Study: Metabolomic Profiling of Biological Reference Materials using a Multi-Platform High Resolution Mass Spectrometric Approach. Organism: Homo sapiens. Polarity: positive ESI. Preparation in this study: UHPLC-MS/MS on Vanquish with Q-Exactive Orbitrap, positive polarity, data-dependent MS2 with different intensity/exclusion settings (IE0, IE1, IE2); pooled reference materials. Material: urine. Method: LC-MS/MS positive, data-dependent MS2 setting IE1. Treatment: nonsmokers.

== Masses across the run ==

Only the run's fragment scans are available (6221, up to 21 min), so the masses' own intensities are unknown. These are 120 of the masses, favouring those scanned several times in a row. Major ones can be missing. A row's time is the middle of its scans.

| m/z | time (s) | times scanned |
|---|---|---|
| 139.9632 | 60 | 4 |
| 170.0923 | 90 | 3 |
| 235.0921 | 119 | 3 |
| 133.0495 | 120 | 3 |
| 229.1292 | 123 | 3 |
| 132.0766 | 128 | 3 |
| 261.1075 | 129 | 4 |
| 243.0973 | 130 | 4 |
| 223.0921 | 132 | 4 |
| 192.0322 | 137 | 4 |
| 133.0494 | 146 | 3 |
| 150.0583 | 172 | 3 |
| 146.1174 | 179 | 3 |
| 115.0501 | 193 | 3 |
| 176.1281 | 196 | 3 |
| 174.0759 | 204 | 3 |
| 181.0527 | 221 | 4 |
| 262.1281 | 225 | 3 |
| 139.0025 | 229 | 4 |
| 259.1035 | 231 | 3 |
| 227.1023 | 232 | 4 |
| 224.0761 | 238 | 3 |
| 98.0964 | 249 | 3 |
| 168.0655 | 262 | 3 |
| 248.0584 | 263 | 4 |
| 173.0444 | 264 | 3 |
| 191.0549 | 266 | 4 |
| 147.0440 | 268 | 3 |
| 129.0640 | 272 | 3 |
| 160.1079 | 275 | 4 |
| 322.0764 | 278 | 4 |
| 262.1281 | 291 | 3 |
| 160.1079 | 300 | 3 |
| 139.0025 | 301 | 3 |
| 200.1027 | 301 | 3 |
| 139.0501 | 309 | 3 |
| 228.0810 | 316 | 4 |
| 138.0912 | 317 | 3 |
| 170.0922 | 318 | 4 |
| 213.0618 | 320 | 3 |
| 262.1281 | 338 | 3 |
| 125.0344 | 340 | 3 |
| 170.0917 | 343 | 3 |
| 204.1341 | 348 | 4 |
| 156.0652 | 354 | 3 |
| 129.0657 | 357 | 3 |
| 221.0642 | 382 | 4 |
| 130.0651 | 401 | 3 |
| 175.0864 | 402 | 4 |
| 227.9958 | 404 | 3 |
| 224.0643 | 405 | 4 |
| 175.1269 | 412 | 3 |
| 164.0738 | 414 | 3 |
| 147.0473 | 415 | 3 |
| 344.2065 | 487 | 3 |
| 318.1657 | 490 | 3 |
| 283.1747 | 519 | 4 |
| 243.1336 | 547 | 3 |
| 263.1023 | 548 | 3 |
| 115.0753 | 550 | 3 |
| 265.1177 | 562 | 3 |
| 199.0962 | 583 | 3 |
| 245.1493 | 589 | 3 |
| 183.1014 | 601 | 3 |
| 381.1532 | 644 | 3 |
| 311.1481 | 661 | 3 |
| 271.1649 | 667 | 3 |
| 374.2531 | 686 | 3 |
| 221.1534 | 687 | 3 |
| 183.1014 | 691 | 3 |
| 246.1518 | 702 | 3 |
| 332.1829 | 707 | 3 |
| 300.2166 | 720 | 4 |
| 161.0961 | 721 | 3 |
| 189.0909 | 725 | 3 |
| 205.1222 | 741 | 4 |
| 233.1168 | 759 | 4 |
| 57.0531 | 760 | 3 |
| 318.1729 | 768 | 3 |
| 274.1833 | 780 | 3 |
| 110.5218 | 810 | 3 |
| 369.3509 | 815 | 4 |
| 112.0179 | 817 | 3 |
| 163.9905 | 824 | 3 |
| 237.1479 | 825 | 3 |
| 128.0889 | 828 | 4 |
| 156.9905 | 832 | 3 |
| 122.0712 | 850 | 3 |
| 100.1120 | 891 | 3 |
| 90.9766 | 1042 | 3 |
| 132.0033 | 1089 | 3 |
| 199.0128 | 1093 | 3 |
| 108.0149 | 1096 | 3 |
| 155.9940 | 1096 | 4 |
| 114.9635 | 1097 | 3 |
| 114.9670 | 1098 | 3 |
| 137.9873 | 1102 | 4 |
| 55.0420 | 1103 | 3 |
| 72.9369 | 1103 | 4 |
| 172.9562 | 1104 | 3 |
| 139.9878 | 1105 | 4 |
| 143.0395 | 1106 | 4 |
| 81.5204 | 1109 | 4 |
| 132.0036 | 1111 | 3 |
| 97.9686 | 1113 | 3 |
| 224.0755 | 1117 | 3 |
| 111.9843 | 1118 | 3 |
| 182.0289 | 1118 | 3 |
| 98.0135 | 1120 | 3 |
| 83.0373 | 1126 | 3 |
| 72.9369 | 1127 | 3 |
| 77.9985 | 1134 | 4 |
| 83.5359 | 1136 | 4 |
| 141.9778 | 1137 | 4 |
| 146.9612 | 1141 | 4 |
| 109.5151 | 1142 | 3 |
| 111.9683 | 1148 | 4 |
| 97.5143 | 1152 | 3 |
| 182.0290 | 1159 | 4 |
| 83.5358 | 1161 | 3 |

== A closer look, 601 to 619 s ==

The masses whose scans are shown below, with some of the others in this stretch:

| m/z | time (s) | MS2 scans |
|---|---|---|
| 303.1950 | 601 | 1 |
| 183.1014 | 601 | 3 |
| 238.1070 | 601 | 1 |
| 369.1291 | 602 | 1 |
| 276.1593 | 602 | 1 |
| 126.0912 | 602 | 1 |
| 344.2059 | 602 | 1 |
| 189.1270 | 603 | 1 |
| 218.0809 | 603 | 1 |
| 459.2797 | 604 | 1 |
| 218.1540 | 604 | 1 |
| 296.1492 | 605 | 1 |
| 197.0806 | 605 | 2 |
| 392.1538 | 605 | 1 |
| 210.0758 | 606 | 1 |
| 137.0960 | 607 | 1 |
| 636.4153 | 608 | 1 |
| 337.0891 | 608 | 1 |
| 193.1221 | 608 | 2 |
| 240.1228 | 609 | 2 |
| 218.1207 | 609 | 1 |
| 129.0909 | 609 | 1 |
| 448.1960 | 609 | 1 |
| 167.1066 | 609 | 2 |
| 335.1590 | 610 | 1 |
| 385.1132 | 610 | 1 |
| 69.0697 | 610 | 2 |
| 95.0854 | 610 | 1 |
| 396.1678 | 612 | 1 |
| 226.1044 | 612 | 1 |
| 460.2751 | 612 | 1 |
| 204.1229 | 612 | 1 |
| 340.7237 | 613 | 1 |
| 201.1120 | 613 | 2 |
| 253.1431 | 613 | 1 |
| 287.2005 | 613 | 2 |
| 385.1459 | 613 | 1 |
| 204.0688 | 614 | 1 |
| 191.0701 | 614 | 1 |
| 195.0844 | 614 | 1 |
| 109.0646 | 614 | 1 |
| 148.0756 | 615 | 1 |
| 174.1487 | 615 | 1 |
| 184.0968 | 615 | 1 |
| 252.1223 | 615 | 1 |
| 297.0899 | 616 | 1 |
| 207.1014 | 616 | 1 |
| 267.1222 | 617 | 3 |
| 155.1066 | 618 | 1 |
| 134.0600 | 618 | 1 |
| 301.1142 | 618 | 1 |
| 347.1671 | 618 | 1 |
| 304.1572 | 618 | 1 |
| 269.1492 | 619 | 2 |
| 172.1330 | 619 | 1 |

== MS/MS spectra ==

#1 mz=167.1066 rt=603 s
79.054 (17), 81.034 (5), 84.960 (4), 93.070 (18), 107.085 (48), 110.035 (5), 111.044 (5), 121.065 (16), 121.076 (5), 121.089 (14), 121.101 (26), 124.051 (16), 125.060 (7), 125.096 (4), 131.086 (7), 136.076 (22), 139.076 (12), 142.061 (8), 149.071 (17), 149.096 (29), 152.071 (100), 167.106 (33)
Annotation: The ion is C10H15O2+.

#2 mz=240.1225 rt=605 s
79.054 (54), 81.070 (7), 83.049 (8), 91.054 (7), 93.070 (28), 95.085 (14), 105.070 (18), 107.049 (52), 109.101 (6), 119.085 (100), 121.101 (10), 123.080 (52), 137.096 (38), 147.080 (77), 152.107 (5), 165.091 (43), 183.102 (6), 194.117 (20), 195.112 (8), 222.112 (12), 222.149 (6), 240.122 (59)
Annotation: Tentatively the lipid FA 10:3;O amide of glycine (C12H17NO4, [M+H]+). (p = 0.52).
Fragment ions:
240.122 precursor
222.112 C12H16NO3+
194.117 C11H16NO2+
183.102 C10H15O3+
165.091 C10H13O2+
152.107 C9H14NO+
147.080 C10H11O+
137.096 C9H13O+
123.080 C8H11O+
121.101 C9H13+
119.085 C9H11+
109.101 C8H13+
107.049 C7H7O+
105.070 C8H9+
95.085 C7H11+
93.070 C7H9+
91.054 C7H7+
83.049 C5H7O+
81.070 C6H9+
79.054 C6H7+

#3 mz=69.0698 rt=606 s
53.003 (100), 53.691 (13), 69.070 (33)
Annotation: Best ion formula, uncertain: C5H9+. A better scan would help confirm this.

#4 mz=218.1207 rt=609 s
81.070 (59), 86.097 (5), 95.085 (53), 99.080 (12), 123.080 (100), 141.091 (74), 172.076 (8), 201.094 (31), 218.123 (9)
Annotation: Best ion formula, uncertain: C10H20NO2S+. (p = 0.68).
Fragment ions:
218.123 precursor
201.094 C10H17O2S+
141.091 C8H13O2+
123.080 C8H11O+
99.080 C6H11O+
95.085 C7H11+
86.097 C5H12N+
81.070 C6H9+

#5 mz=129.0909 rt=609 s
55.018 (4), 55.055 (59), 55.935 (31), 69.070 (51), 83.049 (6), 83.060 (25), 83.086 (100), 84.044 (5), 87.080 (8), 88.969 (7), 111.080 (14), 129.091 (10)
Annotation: Ion C7H13O2+, likely [M+H]+ of C7H12O2; structure open. (p = 0.78). Likely class: Lactones.
Fragment ions:
129.091 precursor
111.080 C7H11O+
87.080 C5H11O+
83.086 C6H11+
83.049 C5H7O+
69.070 C5H9+
55.055 C4H7+
55.018 C3H3O+

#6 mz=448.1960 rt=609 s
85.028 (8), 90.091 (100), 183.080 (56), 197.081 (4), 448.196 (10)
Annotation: Best ion formula, uncertain: C23H30NO8+. (p = 0.52).
Fragment ions:
448.196 precursor
197.081 C10H13O4+
183.080 C13H11O+
90.091 C4H12NO+
85.028 C4H5O2+

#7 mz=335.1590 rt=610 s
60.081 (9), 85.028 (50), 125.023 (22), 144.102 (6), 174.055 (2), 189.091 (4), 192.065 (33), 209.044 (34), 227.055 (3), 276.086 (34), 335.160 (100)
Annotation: Ion C17H23N2O5+, likely [M+H]+ of C17H22N2O5; structure open. (p = 0.75).
Fragment ions:
335.160 precursor
276.086 C14H14NO5+
209.044 C10H9O5+
192.065 C10H10NO3+
189.091 C12H13O2+
174.055 C10H8NO2+
144.102 C7H14NO2+
125.023 C6H5O3+
85.028 C4H5O2+
60.081 C3H10N+

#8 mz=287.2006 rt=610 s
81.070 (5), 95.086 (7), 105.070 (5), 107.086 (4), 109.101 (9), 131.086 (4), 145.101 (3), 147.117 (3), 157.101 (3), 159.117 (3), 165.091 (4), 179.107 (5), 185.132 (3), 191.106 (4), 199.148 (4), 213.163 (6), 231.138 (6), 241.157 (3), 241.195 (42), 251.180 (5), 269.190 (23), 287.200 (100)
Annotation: The ion is C19H27O2+. (p = 1.00).
Fragment ions:
287.200 precursor
269.190 C19H25O+
251.180 C19H23+
241.195 C18H25+
231.138 C15H19O2+
213.163 C16H21+
199.148 C15H19+
191.106 C12H15O2+
185.132 C14H17+
179.107 C11H15O2+
165.091 C10H13O2+
159.117 C12H15+
157.101 C12H13+
147.117 C11H15+
145.101 C11H13+
131.086 C10H11+
109.101 C8H13+
107.086 C8H11+
105.070 C8H9+
95.086 C7H11+
81.070 C6H9+

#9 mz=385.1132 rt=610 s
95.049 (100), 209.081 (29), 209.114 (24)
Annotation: Ion C17H21O10+, likely [M+H]+ of C17H20O10; structure open. (p = 0.92).
Fragment ions:
209.081 C11H13O4+
95.049 C6H7O+

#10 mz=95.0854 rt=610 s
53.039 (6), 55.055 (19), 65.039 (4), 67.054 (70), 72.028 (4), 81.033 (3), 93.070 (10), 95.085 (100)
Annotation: The ion is C7H11+. (p = 1.00).
Fragment ions:
95.085 precursor
67.054 C5H7+
65.039 C5H5+
55.055 C4H7+
53.039 C4H5+

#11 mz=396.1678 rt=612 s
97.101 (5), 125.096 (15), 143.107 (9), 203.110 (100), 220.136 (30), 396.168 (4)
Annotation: Best ion formula, uncertain: C16H30NO8S+. (p = 0.78).
Fragment ions:
396.168 precursor
220.136 C10H22NO2S+
203.110 C10H19O2S+
143.107 C8H15O2+
125.096 C8H13O+
97.101 C7H13+

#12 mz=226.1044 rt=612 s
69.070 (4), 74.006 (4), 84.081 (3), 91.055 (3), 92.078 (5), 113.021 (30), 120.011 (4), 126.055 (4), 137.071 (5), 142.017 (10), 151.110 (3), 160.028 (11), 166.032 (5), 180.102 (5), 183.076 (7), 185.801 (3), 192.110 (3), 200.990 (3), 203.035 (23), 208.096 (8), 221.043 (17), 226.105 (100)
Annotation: The ion is C9H17NNaO4+. A better scan would help confirm this.

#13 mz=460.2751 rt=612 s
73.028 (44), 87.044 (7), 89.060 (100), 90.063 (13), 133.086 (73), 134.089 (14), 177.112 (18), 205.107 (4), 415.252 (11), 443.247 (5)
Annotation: Ion C19H42NO11+, likely [M+NH4]+ of C19H38O11; structure open. (p = 0.96). Likely class: Carboxylic acids and derivatives.
Possible structures for C19H38O11 [M+NH4]+ (probability):
O=COCCOCCOCCOCCOCCOCCOCCOCCOCCO (in silico) (21%)
not listed (79%)
Fragment ions:
415.252 C18H39O10+
205.107 C9H17O5+
177.112 C8H17O4+
133.086 C6H13O3+
89.060 C4H9O2+
87.044 C4H7O2+
73.028 C3H5O2+

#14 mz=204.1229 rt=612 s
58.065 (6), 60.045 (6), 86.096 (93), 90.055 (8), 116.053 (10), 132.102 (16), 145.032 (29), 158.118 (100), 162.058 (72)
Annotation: The ion is C9H18NO4+. (p = 1.00). Likely class: Carboxylic acids and derivatives.
Fragment ions:
158.118 C8H16NO2+
132.102 C6H14NO2+
90.055 C3H8NO2+
86.096 C5H12N+
60.045 C2H6NO+
58.065 C3H8N+

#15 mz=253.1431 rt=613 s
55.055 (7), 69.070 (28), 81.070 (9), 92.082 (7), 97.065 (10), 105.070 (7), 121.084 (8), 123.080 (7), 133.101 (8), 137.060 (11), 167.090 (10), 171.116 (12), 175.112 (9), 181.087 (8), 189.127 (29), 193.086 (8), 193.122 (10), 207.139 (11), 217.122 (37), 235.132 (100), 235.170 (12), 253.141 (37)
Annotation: The ion is C14H21O4+. (p = 1.00).
Fragment ions:
253.141 precursor
235.132 C14H19O3+
217.122 C14H17O2+
207.139 C13H19O2+
193.122 C12H17O2+
193.086 C11H13O3+
189.127 C13H17O+
181.087 C10H13O3+
175.112 C12H15O+
171.116 C13H15+
137.060 C8H9O2+
133.101 C10H13+
123.080 C8H11O+
105.070 C8H9+
97.065 C6H9O+
81.070 C6H9+
69.070 C5H9+
55.055 C4H7+

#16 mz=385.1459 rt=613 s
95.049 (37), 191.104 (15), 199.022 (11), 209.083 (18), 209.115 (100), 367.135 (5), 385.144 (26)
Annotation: Ion C16H26NaO9+, likely [M+Na]+ of C16H26O9; structure open. (p = 0.92).
Fragment ions:
385.144 precursor
209.115 C10H18NaO3+
199.022 C6H8NaO6+
191.104 C10H16NaO2+
95.049 C6H7O+

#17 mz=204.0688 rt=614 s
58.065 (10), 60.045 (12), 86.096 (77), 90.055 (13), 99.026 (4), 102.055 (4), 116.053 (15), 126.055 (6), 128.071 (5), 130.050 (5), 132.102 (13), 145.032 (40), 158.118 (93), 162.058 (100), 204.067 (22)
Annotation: Ion C8H14NO3S+, likely [M+H]+ of C8H13NO3S; structure open. (p = 0.80). Likely class: Carboxylic acids and derivatives.
Fragment ions:
204.067 precursor
162.058 C6H12NO2S+
145.032 C6H9O2S+
132.102 C6H14NO2+
130.050 C5H8NO3+
128.071 C6H10NO2+
126.055 C6H8NO2+
116.053 C5H10NS+
102.055 C4H8NO2+
99.026 C5H7S+
90.055 C3H8NO2+
86.096 C5H12N+
60.045 C2H6NO+
58.065 C3H8N+

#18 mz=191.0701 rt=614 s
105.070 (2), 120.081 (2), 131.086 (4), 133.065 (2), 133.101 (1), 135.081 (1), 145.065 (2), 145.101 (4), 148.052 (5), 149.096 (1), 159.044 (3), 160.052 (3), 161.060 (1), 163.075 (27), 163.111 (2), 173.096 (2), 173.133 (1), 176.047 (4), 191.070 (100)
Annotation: The ion is C11H11O3+. (p = 1.00).
Fragment ions:
191.070 precursor
176.047 C10H8O3+•
163.075 C10H11O2+
161.060 C10H9O2+
160.052 C10H8O2+•
159.044 C10H7O2+
148.052 C9H8O2+•
145.065 C10H9O+
135.081 C9H11O+
133.065 C9H9O+
105.070 C8H9+

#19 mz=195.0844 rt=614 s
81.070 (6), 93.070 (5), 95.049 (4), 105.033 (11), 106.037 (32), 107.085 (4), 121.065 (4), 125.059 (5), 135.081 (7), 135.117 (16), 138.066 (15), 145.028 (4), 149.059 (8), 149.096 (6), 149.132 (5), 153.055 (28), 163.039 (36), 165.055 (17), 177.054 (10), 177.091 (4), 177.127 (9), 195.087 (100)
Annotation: Small ions: 149.096 C10H13O+, 135.117 C10H15+, 121.065 C8H9O+, 107.085 C8H11+, 95.049 C6H7O+, 93.070 C7H9+, 81.070 C6H9+.

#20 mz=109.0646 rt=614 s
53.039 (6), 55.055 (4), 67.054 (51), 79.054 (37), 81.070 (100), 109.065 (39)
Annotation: The ion is C7H9O+. (p = 1.00).
Fragment ions:
109.065 precursor
81.070 C6H9+
79.054 C6H7+
67.054 C5H7+
55.055 C4H7+
53.039 C4H5+

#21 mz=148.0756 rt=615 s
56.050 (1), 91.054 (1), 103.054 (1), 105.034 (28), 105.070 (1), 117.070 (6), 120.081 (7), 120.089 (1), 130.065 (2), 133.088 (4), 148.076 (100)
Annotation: The ion is C9H10NO+. (p = 1.00).
Fragment ions:
148.076 precursor
130.065 C9H8N+
120.081 C8H10N+
105.070 C8H9+
105.034 C7H5O+
103.054 C8H7+
91.054 C7H7+
56.050 C3H6N+

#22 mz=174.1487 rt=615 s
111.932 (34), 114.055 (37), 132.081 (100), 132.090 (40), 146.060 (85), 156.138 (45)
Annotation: Ion C9H20NO2+, likely [M+H]+ of C9H19NO2; structure open.

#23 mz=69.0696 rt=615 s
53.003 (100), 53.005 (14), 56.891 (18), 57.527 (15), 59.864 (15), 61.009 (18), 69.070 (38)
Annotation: The ion is C5H9+. A better scan would help confirm this.

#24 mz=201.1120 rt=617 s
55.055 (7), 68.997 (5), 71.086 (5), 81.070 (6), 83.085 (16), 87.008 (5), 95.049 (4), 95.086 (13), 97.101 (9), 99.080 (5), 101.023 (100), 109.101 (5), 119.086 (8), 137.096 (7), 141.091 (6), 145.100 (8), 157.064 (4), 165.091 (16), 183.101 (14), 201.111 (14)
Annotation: The ion is C10H17O4+. (p = 1.00).
Fragment ions:
201.111 precursor
183.101 C10H15O3+
165.091 C10H13O2+
141.091 C8H13O2+
137.096 C9H13O+
119.086 C9H11+
109.101 C8H13+
101.023 C4H5O3+
99.080 C6H11O+
97.101 C7H13+
95.086 C7H11+
95.049 C6H7O+
87.008 C3H3O3+
83.085 C6H11+
81.070 C6H9+
71.086 C5H11+
68.997 C3HO2+
55.055 C4H7+

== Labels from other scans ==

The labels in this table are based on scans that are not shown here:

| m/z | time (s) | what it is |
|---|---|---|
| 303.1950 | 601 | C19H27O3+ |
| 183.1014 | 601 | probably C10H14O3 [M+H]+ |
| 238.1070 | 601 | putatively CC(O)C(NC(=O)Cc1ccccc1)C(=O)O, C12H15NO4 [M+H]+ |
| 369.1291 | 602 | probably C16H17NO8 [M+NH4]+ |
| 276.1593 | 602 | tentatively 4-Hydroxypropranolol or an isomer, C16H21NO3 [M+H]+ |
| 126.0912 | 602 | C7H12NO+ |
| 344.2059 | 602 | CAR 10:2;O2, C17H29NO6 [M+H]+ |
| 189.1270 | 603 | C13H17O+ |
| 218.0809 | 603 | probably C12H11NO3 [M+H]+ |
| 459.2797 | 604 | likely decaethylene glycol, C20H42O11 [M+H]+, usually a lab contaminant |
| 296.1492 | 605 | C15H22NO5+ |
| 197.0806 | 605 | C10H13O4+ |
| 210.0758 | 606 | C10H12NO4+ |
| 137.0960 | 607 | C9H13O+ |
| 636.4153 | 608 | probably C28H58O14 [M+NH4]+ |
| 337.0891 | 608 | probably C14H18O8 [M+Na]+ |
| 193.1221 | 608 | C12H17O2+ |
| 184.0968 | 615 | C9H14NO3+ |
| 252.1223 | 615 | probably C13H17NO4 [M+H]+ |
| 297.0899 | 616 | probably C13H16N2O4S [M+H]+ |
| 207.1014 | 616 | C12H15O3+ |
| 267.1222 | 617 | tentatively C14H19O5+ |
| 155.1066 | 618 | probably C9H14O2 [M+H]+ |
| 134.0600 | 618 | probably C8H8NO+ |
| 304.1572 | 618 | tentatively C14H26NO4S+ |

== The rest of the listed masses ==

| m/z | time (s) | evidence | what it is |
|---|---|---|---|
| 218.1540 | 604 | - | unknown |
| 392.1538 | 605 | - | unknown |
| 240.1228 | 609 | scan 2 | tentatively FA 10:3;O amide of glycine, C12H17NO4 [M+H]+ |
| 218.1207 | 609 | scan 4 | tentatively C10H20NO2S+ |
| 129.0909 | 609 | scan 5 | probably C7H12O2 [M+H]+ |
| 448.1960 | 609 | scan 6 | tentatively C23H30NO8+ |
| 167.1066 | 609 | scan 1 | probably C10H15O2+ |
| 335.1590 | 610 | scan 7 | probably C17H22N2O5 [M+H]+ |
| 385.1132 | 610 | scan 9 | probably C17H20O10 [M+H]+ |
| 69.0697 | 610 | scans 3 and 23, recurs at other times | tentatively C5H9+ (perhaps background, or a peak's tail) |
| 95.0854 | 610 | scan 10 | C7H11+ |
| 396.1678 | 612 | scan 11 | tentatively C16H30NO8S+ |
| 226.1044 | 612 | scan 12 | probably C9H17NNaO4+ |
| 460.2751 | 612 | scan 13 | probably C19H38O11 [M+NH4]+ |
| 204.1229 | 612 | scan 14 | C9H18NO4+ |
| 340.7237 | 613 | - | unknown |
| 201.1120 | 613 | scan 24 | C10H17O4+ |
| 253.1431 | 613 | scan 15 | C14H21O4+ |
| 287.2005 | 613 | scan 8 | C19H27O2+ |
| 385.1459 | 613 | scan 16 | probably C16H26O9 [M+Na]+ |
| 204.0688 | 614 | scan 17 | probably C8H13NO3S [M+H]+ |
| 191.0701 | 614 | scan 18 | C11H11O3+ |
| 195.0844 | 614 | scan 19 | unknown |
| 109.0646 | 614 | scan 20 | C7H9O+ |
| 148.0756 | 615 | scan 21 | C9H10NO+ |
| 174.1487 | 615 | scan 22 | probably C9H19NO2 [M+H]+ |
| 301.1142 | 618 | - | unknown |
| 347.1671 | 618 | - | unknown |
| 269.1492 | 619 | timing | probably [M+NH4]+ of the molecule that gives 252.1223 (C13H17NO4) |
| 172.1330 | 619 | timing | probably [M+NH4]+ of the molecule that gives 155.1066 (C9H14O2) |

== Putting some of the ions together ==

- At 615 s, 2 masses probably come from one molecule, C13H17NO4: 252.1223 [M+H]+ and 269.1492 [M+NH4]+.
- At 618 s, 2 masses probably come from one molecule, C9H14O2: 155.1066 [M+H]+ and 172.1330 [M+NH4]+.